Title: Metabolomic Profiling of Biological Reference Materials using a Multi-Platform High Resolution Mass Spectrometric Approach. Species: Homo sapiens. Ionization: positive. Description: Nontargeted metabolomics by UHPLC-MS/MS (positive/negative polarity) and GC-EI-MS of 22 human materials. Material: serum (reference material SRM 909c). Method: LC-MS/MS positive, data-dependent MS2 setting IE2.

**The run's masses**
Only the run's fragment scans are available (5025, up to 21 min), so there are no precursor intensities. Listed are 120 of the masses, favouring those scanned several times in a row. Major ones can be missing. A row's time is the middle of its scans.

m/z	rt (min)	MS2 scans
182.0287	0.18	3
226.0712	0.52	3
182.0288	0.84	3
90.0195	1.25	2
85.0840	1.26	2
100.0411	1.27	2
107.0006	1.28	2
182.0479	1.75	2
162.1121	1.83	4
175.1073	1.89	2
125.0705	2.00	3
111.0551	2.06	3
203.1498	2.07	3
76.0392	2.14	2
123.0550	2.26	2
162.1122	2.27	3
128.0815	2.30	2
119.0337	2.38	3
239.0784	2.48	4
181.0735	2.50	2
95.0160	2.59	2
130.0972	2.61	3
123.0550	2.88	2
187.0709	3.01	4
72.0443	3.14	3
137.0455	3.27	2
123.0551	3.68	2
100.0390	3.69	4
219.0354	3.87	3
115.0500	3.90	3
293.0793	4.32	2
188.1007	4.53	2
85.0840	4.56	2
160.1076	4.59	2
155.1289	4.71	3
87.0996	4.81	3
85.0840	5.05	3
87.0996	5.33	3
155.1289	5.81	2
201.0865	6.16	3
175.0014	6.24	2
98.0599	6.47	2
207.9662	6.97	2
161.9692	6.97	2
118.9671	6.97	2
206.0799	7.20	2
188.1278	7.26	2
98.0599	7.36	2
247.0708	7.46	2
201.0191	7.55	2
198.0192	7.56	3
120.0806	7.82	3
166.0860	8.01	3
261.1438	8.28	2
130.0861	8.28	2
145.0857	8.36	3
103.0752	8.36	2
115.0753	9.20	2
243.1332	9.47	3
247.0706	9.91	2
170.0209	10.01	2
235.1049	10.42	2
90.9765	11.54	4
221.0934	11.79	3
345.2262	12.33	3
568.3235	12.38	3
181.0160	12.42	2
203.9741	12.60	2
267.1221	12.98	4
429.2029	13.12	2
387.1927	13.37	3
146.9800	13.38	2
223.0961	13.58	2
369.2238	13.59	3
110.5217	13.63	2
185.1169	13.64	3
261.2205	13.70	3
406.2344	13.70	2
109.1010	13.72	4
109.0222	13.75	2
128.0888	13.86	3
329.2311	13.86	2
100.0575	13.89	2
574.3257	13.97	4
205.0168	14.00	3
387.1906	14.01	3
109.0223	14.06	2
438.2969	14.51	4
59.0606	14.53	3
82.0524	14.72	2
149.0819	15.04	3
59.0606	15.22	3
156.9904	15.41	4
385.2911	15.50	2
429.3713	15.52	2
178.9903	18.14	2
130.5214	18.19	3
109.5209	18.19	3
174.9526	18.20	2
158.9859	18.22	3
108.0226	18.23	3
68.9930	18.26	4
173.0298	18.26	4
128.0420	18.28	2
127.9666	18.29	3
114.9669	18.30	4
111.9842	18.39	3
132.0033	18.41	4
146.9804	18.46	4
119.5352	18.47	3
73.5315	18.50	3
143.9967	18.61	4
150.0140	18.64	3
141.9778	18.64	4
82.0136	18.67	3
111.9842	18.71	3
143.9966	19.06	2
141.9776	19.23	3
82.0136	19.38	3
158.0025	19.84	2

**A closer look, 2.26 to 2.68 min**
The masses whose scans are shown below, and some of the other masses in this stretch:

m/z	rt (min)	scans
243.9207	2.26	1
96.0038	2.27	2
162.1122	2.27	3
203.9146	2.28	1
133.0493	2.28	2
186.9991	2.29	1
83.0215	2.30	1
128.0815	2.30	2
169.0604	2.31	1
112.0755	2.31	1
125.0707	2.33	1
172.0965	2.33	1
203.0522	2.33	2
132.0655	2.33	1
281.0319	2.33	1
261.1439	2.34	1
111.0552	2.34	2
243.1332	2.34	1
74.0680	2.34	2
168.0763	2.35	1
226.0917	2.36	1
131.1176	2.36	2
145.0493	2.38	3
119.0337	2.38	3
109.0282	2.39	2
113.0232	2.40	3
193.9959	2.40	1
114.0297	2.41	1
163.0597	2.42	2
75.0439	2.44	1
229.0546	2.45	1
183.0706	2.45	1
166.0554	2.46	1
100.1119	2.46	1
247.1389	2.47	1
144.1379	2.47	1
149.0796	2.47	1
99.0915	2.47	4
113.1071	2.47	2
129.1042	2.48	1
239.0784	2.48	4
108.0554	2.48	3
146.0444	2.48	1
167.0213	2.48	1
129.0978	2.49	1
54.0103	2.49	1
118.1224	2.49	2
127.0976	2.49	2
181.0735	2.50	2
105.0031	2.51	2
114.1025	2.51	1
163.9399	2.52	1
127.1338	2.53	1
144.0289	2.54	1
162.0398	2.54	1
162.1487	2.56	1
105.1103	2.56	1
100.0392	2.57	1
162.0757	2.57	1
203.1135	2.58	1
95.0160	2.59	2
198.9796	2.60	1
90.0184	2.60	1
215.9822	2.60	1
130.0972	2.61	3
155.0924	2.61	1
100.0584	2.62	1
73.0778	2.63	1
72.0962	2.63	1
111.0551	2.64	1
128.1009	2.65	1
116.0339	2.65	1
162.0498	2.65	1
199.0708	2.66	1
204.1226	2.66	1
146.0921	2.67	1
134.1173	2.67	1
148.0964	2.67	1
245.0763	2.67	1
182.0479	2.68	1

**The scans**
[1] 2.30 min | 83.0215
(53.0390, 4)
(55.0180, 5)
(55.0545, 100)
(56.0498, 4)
Ion formula probably CH4N2NaO+.

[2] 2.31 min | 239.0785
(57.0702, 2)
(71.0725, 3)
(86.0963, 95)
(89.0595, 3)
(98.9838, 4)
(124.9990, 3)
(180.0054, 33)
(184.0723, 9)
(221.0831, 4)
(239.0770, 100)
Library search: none. Candidate ion formulas, none certain: C7H16N2O5P+ 0.09. Precursor loses C3H9N to 180.0054. By mass alone: 86.0963 C5H12N+.

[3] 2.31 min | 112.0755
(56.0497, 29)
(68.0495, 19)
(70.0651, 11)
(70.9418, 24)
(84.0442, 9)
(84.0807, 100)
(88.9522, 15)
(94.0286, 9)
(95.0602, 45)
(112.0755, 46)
Composition C6H10NO+; not identified further. May be an in-source fragment. (p = 1.00).
Annotated peaks:
- 112.0755 = C6H10NO+ precursor
- 84.0807 = C5H10N+ loss of CO
- 84.0442 = C4H6NO+ loss of C2H4
- 70.0651 = C4H8N+ loss of C2H2O
- 68.0495 = C4H6N+ loss of C2H4O
- 56.0497 = C3H6N+ loss of C3H4O

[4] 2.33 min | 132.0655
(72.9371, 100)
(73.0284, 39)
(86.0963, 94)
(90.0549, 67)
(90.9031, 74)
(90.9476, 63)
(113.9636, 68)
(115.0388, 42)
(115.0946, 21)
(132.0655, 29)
Ion formula probably C5H10NO3+. Much of the strong signal is not assigned to this ion.

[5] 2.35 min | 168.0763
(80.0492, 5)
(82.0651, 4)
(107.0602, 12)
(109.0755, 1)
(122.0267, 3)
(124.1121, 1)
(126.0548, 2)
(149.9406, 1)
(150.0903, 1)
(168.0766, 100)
Ion C7H10N3O2+, likely [M+H]+ of C7H9N3O2; structure open. (p = 0.73).
Annotated peaks:
- 168.0766 = C7H10N3O2+ precursor
- 126.0548 = C6H8NO2+ loss of CH2N2
- 109.0755 = C6H9N2+ loss of CHNO2
- 107.0602 = C6H7N2+ loss of CH3NO2
- 82.0651 = C5H8N+ loss of C2H2N2O2
- 80.0492 = C5H6N+ loss of C2H4N2O2

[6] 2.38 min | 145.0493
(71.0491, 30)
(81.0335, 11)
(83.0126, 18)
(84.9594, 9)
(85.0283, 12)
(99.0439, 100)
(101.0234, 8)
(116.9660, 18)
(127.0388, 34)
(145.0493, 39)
Composition C6H9O4+; not identified further. (p = 0.99).
Annotated peaks:
- 145.0493 = C6H9O4+ precursor
- 127.0388 = C6H7O3+ loss of H2O
- 101.0234 = C4H5O3+ loss of C2H4O
- 99.0439 = C5H7O2+ loss of CH2O2
- 85.0283 = C4H5O2+ loss of C2H4O2
- 83.0126 = C4H3O2+ loss of C2H6O2
- 81.0335 = C5H5O+ loss of CH2O2 + H2O
- 71.0491 = C4H7O+ loss of C2H2O3

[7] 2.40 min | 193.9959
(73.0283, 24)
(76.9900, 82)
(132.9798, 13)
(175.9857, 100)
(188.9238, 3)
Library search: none. Candidate ion formulas, none certain: C4H5ClN3O4+ 0.63. Top candidate: [M+H]+ of C4H4ClN3O4. Under C4H5ClN3O4+: fragment formulas: 175.9857 C4H3ClN3O3+, 132.9798 C3H2ClN2O2+, 73.0283 C3H5O2+. Precursor loses H2O to 175.9857.

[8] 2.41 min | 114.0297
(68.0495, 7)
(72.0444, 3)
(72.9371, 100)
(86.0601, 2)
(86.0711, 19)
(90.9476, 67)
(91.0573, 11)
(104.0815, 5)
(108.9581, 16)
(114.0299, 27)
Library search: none. Formula: undetermined.

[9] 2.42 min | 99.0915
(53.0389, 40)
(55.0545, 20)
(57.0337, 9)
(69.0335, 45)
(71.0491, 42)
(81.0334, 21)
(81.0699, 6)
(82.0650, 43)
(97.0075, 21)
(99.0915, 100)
Ion C5H11N2+, likely [M+H]+ of C5H10N2; structure open.

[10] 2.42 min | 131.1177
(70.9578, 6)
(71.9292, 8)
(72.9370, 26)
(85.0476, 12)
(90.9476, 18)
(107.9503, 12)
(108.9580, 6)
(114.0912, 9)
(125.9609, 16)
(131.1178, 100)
Ion C6H15N2O+, likely [M+H]+ of C6H14N2O; structure open.

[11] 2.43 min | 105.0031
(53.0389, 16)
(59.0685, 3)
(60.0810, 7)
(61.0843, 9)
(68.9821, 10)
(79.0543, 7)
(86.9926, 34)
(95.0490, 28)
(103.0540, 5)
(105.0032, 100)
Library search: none. Formula: undetermined. Precursor loses H2O to 86.9926, 2 H2O to 68.9821.

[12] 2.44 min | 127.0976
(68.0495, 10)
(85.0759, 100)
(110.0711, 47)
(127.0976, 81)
Ion C5H11N4+, likely [M+H]+ of C5H10N4; structure open. (p = 0.87). Class: Organonitrogen compounds.
Annotated peaks:
- 127.0976 = C5H11N4+ precursor
- 110.0711 = C5H8N3+ loss of NH3
- 85.0759 = C4H9N2+ loss of CH2N2
- 68.0495 = C4H6N+ loss of CH5N3
Structure candidates for C5H10N4 [M+H]+, most likely first:
- 2-(3-cyanopropyl)guanidine, N#CCCCN=C(N)N (0.49)
- 5,6-dihydro-1H-pyridazine-2-carboximidamide, N=C(N)N1C=CCCN1 (0.04)
- none of these (0.47)

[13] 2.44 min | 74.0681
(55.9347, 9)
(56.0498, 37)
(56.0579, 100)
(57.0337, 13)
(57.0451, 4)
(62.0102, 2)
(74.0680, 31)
Composition C4H9O+; not identified further. What was isolated is the M+1 isotope of that ion.

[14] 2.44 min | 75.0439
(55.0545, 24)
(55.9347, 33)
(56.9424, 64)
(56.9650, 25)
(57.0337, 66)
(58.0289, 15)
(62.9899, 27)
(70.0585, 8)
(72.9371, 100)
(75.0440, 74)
Ion C3H7O2+, likely [M+H]+ of C3H6O2; structure open. Much of the strong signal is not assigned to this ion.

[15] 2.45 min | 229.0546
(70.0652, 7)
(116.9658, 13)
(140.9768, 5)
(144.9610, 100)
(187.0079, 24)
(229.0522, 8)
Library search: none. Formula: undetermined. Precursor loses C3H6 to 187.0079.

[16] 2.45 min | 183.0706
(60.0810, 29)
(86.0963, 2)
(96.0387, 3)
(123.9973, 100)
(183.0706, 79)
Ion formula probably C6H14ClN2O2+. What was isolated is the M+2 isotope of that ion.

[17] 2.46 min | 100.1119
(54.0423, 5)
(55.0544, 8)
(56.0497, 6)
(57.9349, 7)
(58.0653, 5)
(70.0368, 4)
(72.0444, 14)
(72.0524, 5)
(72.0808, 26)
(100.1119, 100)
Ion C6H14N+, likely [M+H]+ of C6H13N; structure open.

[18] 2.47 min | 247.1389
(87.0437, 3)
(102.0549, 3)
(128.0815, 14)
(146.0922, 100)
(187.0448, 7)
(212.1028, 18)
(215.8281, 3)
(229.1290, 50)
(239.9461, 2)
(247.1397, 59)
Ion C9H19N4O4+, likely [M+H]+ of C9H18N4O4; structure open. (p = 0.95).
Annotated peaks:
- 247.1397 = C9H19N4O4+ precursor
- 229.1290 = C9H17N4O3+ loss of H2O
- 212.1028 = C9H14N3O3+ loss of H2O + NH3
- 146.0922 = C5H12N3O2+ loss of C4H7NO2
- 128.0815 = C5H10N3O+ loss of C4H9NO3

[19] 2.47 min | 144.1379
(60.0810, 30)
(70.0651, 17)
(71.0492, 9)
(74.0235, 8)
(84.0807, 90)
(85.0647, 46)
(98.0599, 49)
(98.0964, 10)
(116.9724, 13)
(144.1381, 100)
Ion C8H18NO+, likely [M+H]+ of C8H17NO; structure open. A better scan would help confirm this. (p = 0.84).
Annotated peaks:
- 144.1381 = C8H18NO+ precursor
- 98.0964 = C6H12N+ loss of C2H6O
- 85.0647 = C5H9O+ loss of C3H9N
- 84.0807 = C5H10N+ loss of C3H8O
- 71.0492 = C4H7O+ loss of C4H11N
- 70.0651 = C4H8N+ loss of C4H10O
- 60.0810 = C3H10N+ loss of C5H8O

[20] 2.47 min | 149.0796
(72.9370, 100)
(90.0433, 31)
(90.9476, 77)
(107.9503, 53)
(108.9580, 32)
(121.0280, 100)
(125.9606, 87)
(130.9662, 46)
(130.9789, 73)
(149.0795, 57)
Composition C5H10N4Na+; not identified further. This ion alone may not settle the call.

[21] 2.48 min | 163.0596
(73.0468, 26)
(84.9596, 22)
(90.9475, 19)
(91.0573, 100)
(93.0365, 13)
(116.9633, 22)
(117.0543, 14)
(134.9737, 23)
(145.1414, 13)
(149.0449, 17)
Ion formula probably C6H11O5+. Much of the strong signal is not assigned to this ion.

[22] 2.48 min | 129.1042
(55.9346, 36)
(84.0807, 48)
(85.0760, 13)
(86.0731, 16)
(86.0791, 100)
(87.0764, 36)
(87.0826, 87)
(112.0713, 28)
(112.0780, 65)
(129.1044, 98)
Ion formula probably C5H11N4+. What was isolated is the M+2 isotope of that ion.

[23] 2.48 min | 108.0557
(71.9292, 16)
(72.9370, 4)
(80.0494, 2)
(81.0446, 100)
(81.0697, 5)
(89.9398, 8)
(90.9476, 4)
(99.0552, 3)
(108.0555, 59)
Ion C5H6N3+, likely [M+H]+ of C5H5N3; structure open. (p = 0.89).
Annotated peaks:
- 108.0555 = C5H6N3+ precursor
- 81.0446 = C4H5N2+ loss of HCN
Structure candidates for C5H5N3 [M+H]+, most likely first:
- 2-(1H-pyrazol-5-yl)acetonitrile, N#CCc1ccn[nH]1 (0.07)
- 2-(1H-imidazol-5-yl)acetonitrile, N#CCc1cnc[nH]1 (0.07)
- none of these (0.86)

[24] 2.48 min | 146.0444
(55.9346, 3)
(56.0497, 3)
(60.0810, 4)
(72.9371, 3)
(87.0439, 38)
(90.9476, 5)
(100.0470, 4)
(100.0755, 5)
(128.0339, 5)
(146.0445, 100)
Composition C5H8NO4+; not identified further. (p = 0.99).
Annotated peaks:
- 146.0445 = C5H8NO4+ precursor
- 128.0339 = C5H6NO3+ loss of H2O
- 87.0439 = C4H7O2+ loss of CHNO2
- 56.0497 = C3H6N+ loss of C2H2O4

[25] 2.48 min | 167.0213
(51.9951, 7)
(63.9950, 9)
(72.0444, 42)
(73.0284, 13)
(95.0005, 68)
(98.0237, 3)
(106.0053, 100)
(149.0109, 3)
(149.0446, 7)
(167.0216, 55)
Ion formula probably C4H8ClN2O3+. (p = 0.66).
Annotated peaks:
- 167.0216 = C4H8ClN2O3+ precursor
- 106.0053 = C3H5ClNO+ loss of CH3NO2
- 73.0284 = C3H5O2+ loss of CH3ClN2O
- 72.0444 = C3H6NO+ loss of CH2ClNO2
- 63.9950 = CH3ClN+ loss of C3H5NO3
Structure candidates for C4H7ClN2O3 [M+H]+, most likely first:
- O=C(O)CCNC(=O)NCl (in silico) (0.12)
- none of these (0.88)

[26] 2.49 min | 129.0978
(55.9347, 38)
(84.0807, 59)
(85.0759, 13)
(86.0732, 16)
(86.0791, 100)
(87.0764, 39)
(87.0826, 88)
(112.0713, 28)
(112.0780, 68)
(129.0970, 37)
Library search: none. Formula: undetermined. Precursor loses NH3 to 112.0713.

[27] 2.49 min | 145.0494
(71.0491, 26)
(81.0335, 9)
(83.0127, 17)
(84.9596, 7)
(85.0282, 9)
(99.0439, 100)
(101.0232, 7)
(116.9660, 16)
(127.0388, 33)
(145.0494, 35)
Composition C6H9O4+; not identified further. (p = 1.00).
Annotated peaks:
- 145.0494 = C6H9O4+ precursor
- 127.0388 = C6H7O3+ loss of H2O
- 101.0232 = C4H5O3+ loss of C2H4O
- 99.0439 = C5H7O2+ loss of CH2O2
- 85.0282 = C4H5O2+ loss of C2H4O2
- 83.0127 = C4H3O2+ loss of C2H6O2
- 81.0335 = C5H5O+ loss of CH2O2 + H2O
- 71.0491 = C4H7O+ loss of C2H2O3

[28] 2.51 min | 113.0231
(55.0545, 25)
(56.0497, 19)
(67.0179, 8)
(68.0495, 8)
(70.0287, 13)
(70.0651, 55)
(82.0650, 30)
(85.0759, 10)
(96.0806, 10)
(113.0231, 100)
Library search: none. Formula: undetermined. Precursor loses CH2O2 to 67.0179. By mass alone: 67.0179 C4H3O+.

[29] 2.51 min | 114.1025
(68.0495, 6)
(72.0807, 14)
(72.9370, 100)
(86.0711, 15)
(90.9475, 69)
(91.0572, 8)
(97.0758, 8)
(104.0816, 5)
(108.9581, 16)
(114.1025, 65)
Ion formula probably C5H12N3+.

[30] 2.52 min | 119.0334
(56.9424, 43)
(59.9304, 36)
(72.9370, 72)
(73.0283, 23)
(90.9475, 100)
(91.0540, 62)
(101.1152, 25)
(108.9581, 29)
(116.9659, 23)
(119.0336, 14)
Ion C4H7O4+, likely [M+H]+ of C4H6O4; structure open. Much of the strong signal is not assigned to this ion.

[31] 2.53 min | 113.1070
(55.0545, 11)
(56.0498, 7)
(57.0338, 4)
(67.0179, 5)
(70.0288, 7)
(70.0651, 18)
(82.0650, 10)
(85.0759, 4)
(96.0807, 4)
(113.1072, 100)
Ion C6H13N2+, likely [M+H]+ of C6H12N2; structure open. (p = 0.97).
Annotated peaks:
- 113.1072 = C6H13N2+ precursor
- 96.0807 = C6H10N+ loss of NH3
- 85.0759 = C4H9N2+ loss of C2H4
- 82.0650 = C5H8N+ loss of CH5N
- 70.0651 = C4H8N+ loss of C2H5N
- 56.0498 = C3H6N+ loss of C3H7N
- 55.0545 = C4H7+ loss of C2H6N2

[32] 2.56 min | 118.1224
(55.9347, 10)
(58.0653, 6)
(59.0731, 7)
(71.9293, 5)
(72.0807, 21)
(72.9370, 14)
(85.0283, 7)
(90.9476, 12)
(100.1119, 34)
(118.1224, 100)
Composition C6H16NO+; not identified further. (p = 1.00).
Annotated peaks:
- 118.1224 = C6H16NO+ precursor
- 100.1119 = C6H14N+ loss of H2O
- 72.0807 = C4H10N+ loss of C2H6O
- 58.0653 = C3H8N+ loss of C3H8O
Structure candidates for C6H15NO [M+H]+, most likely first:
- N,N-Diethylethanolamine, CCN(CC)CCO (0.33)
- none of these (0.67)

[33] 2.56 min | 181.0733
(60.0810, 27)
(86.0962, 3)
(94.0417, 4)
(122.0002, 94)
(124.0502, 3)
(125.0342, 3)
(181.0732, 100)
[M]+ of C6H14ClN2O2, probably 2-(chlorocarbamoyloxy)ethyl-trimethylazanium, C[N+](C)(C)CCOC(=O)NCl. (p = 0.75). Class: Organonitrogen compounds.
Annotated peaks:
- 181.0732 = C6H14ClN2O2+ precursor
- 122.0002 = C3H5ClNO2+ loss of C3H9N
- 94.0417 = C3H9ClN+ loss of C3H5NO2
- 60.0810 = C3H10N+ protonated trimethylamine
Structure candidates for C6H14ClN2O2 [M]+, most likely first:
- 2-(chlorocarbamoyloxy)ethyl-trimethylazanium, C[N+](C)(C)CCOC(=O)NCl (0.75)
- none of these (0.25)

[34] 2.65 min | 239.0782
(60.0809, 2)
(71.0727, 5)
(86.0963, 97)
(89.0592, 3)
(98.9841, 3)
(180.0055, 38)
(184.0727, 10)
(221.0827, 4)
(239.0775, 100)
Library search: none. Candidate ion formulas, none certain: C7H16N2O5P+ 0.46. Precursor loses C3H9N to 180.0055. By mass alone: 86.0963 C5H12N+.

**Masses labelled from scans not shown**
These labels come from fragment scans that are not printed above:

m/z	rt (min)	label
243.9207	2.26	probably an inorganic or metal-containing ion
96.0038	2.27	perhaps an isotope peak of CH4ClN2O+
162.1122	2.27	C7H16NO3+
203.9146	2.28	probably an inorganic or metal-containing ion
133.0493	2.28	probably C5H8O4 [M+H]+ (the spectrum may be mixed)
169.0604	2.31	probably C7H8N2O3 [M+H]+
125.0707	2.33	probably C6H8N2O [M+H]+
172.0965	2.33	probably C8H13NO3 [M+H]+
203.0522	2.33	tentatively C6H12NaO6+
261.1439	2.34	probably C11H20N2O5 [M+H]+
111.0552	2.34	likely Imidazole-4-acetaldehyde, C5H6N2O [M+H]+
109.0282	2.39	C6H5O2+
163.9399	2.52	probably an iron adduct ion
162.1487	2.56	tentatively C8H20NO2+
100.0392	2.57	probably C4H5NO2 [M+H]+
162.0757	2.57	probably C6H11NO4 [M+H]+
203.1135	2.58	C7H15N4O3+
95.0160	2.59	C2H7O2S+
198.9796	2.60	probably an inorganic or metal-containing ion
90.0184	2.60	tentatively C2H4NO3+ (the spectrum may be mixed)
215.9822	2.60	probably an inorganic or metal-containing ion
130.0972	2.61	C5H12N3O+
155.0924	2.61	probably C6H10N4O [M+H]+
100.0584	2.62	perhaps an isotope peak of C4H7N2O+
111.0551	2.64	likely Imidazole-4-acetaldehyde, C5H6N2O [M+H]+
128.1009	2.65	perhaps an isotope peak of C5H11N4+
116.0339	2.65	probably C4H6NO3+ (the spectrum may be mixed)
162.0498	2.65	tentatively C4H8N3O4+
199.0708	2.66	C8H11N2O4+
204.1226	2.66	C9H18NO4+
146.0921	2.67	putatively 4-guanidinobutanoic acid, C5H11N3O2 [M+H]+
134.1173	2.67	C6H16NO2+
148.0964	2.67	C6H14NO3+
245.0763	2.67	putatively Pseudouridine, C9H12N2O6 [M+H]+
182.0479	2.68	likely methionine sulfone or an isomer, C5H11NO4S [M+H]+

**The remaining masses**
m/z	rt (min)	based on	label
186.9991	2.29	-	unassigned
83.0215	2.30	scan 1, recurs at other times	tentatively CH4N2NaO+ (perhaps background, or a peak's tail)
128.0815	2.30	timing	probably [M+NH4]+ of the molecule that gives 111.0552 (likely Imidazole-4-acetaldehyde)
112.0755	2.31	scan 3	C6H10NO+
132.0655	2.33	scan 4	tentatively C5H10NO3+ (the spectrum may be mixed)
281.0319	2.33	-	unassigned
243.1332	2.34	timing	probably [M+H-H2O]+ of the molecule that gives 261.1439 (C11H20N2O5)
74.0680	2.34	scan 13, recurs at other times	perhaps an isotope peak of C4H9O+ (perhaps background, or a peak's tail)
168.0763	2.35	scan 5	probably C7H9N3O2 [M+H]+
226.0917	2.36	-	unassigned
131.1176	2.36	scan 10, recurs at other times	probably C6H14N2O [M+H]+ (perhaps background, or a peak's tail)
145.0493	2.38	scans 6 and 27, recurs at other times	C6H9O4+ (perhaps background, or a peak's tail)
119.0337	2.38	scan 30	probably C4H6O4 [M+H]+ (the spectrum may be mixed)
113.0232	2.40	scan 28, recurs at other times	unassigned (perhaps background, or a peak's tail)
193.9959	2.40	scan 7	unassigned
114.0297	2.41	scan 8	unassigned
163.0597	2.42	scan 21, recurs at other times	tentatively C6H11O5+ (the spectrum may be mixed) (perhaps background, or a peak's tail)
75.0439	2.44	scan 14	probably C3H6O2 [M+H]+ (the spectrum may be mixed)
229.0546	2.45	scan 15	unassigned
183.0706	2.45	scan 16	perhaps an isotope peak of C6H14ClN2O2+
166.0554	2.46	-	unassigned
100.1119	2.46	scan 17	probably C6H13N [M+H]+
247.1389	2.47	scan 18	probably C9H18N4O4 [M+H]+
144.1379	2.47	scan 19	probably C8H17NO [M+H]+
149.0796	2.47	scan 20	probably C5H10N4Na+
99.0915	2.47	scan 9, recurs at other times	probably C5H10N2 [M+H]+ (perhaps background, or a peak's tail)
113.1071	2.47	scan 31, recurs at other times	probably C6H12N2 [M+H]+ (perhaps background, or a peak's tail)
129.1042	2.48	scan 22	perhaps an isotope peak of C5H11N4+
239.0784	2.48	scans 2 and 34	unassigned
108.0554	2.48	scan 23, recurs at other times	probably C5H5N3 [M+H]+ (perhaps background, or a peak's tail)
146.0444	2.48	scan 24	C5H8NO4+
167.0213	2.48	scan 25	tentatively C4H8ClN2O3+
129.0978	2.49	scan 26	unassigned
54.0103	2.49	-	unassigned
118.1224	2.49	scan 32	C6H16NO+
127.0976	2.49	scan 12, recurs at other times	probably C5H10N4 [M+H]+ (perhaps background, or a peak's tail)
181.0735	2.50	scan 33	likely 2-(chlorocarbamoyloxy)ethyl-trimethylazanium, C6H14ClN2O2 [M]+
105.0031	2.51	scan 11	unassigned
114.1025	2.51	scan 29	tentatively C5H12N3+
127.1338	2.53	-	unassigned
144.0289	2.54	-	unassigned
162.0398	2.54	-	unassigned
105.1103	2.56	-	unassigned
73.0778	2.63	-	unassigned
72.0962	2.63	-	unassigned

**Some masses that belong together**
- At 2.34 min, 2 masses probably come from one molecule, C11H20N2O5: 261.1439 [M+H]+ and 243.1332 [M+H-H2O]+.
- At 2.34 min, 2 masses probably come from one molecule, likely Imidazole-4-acetaldehyde (C5H6N2O): 111.0552 [M+H]+ and 128.0815 [M+NH4]+.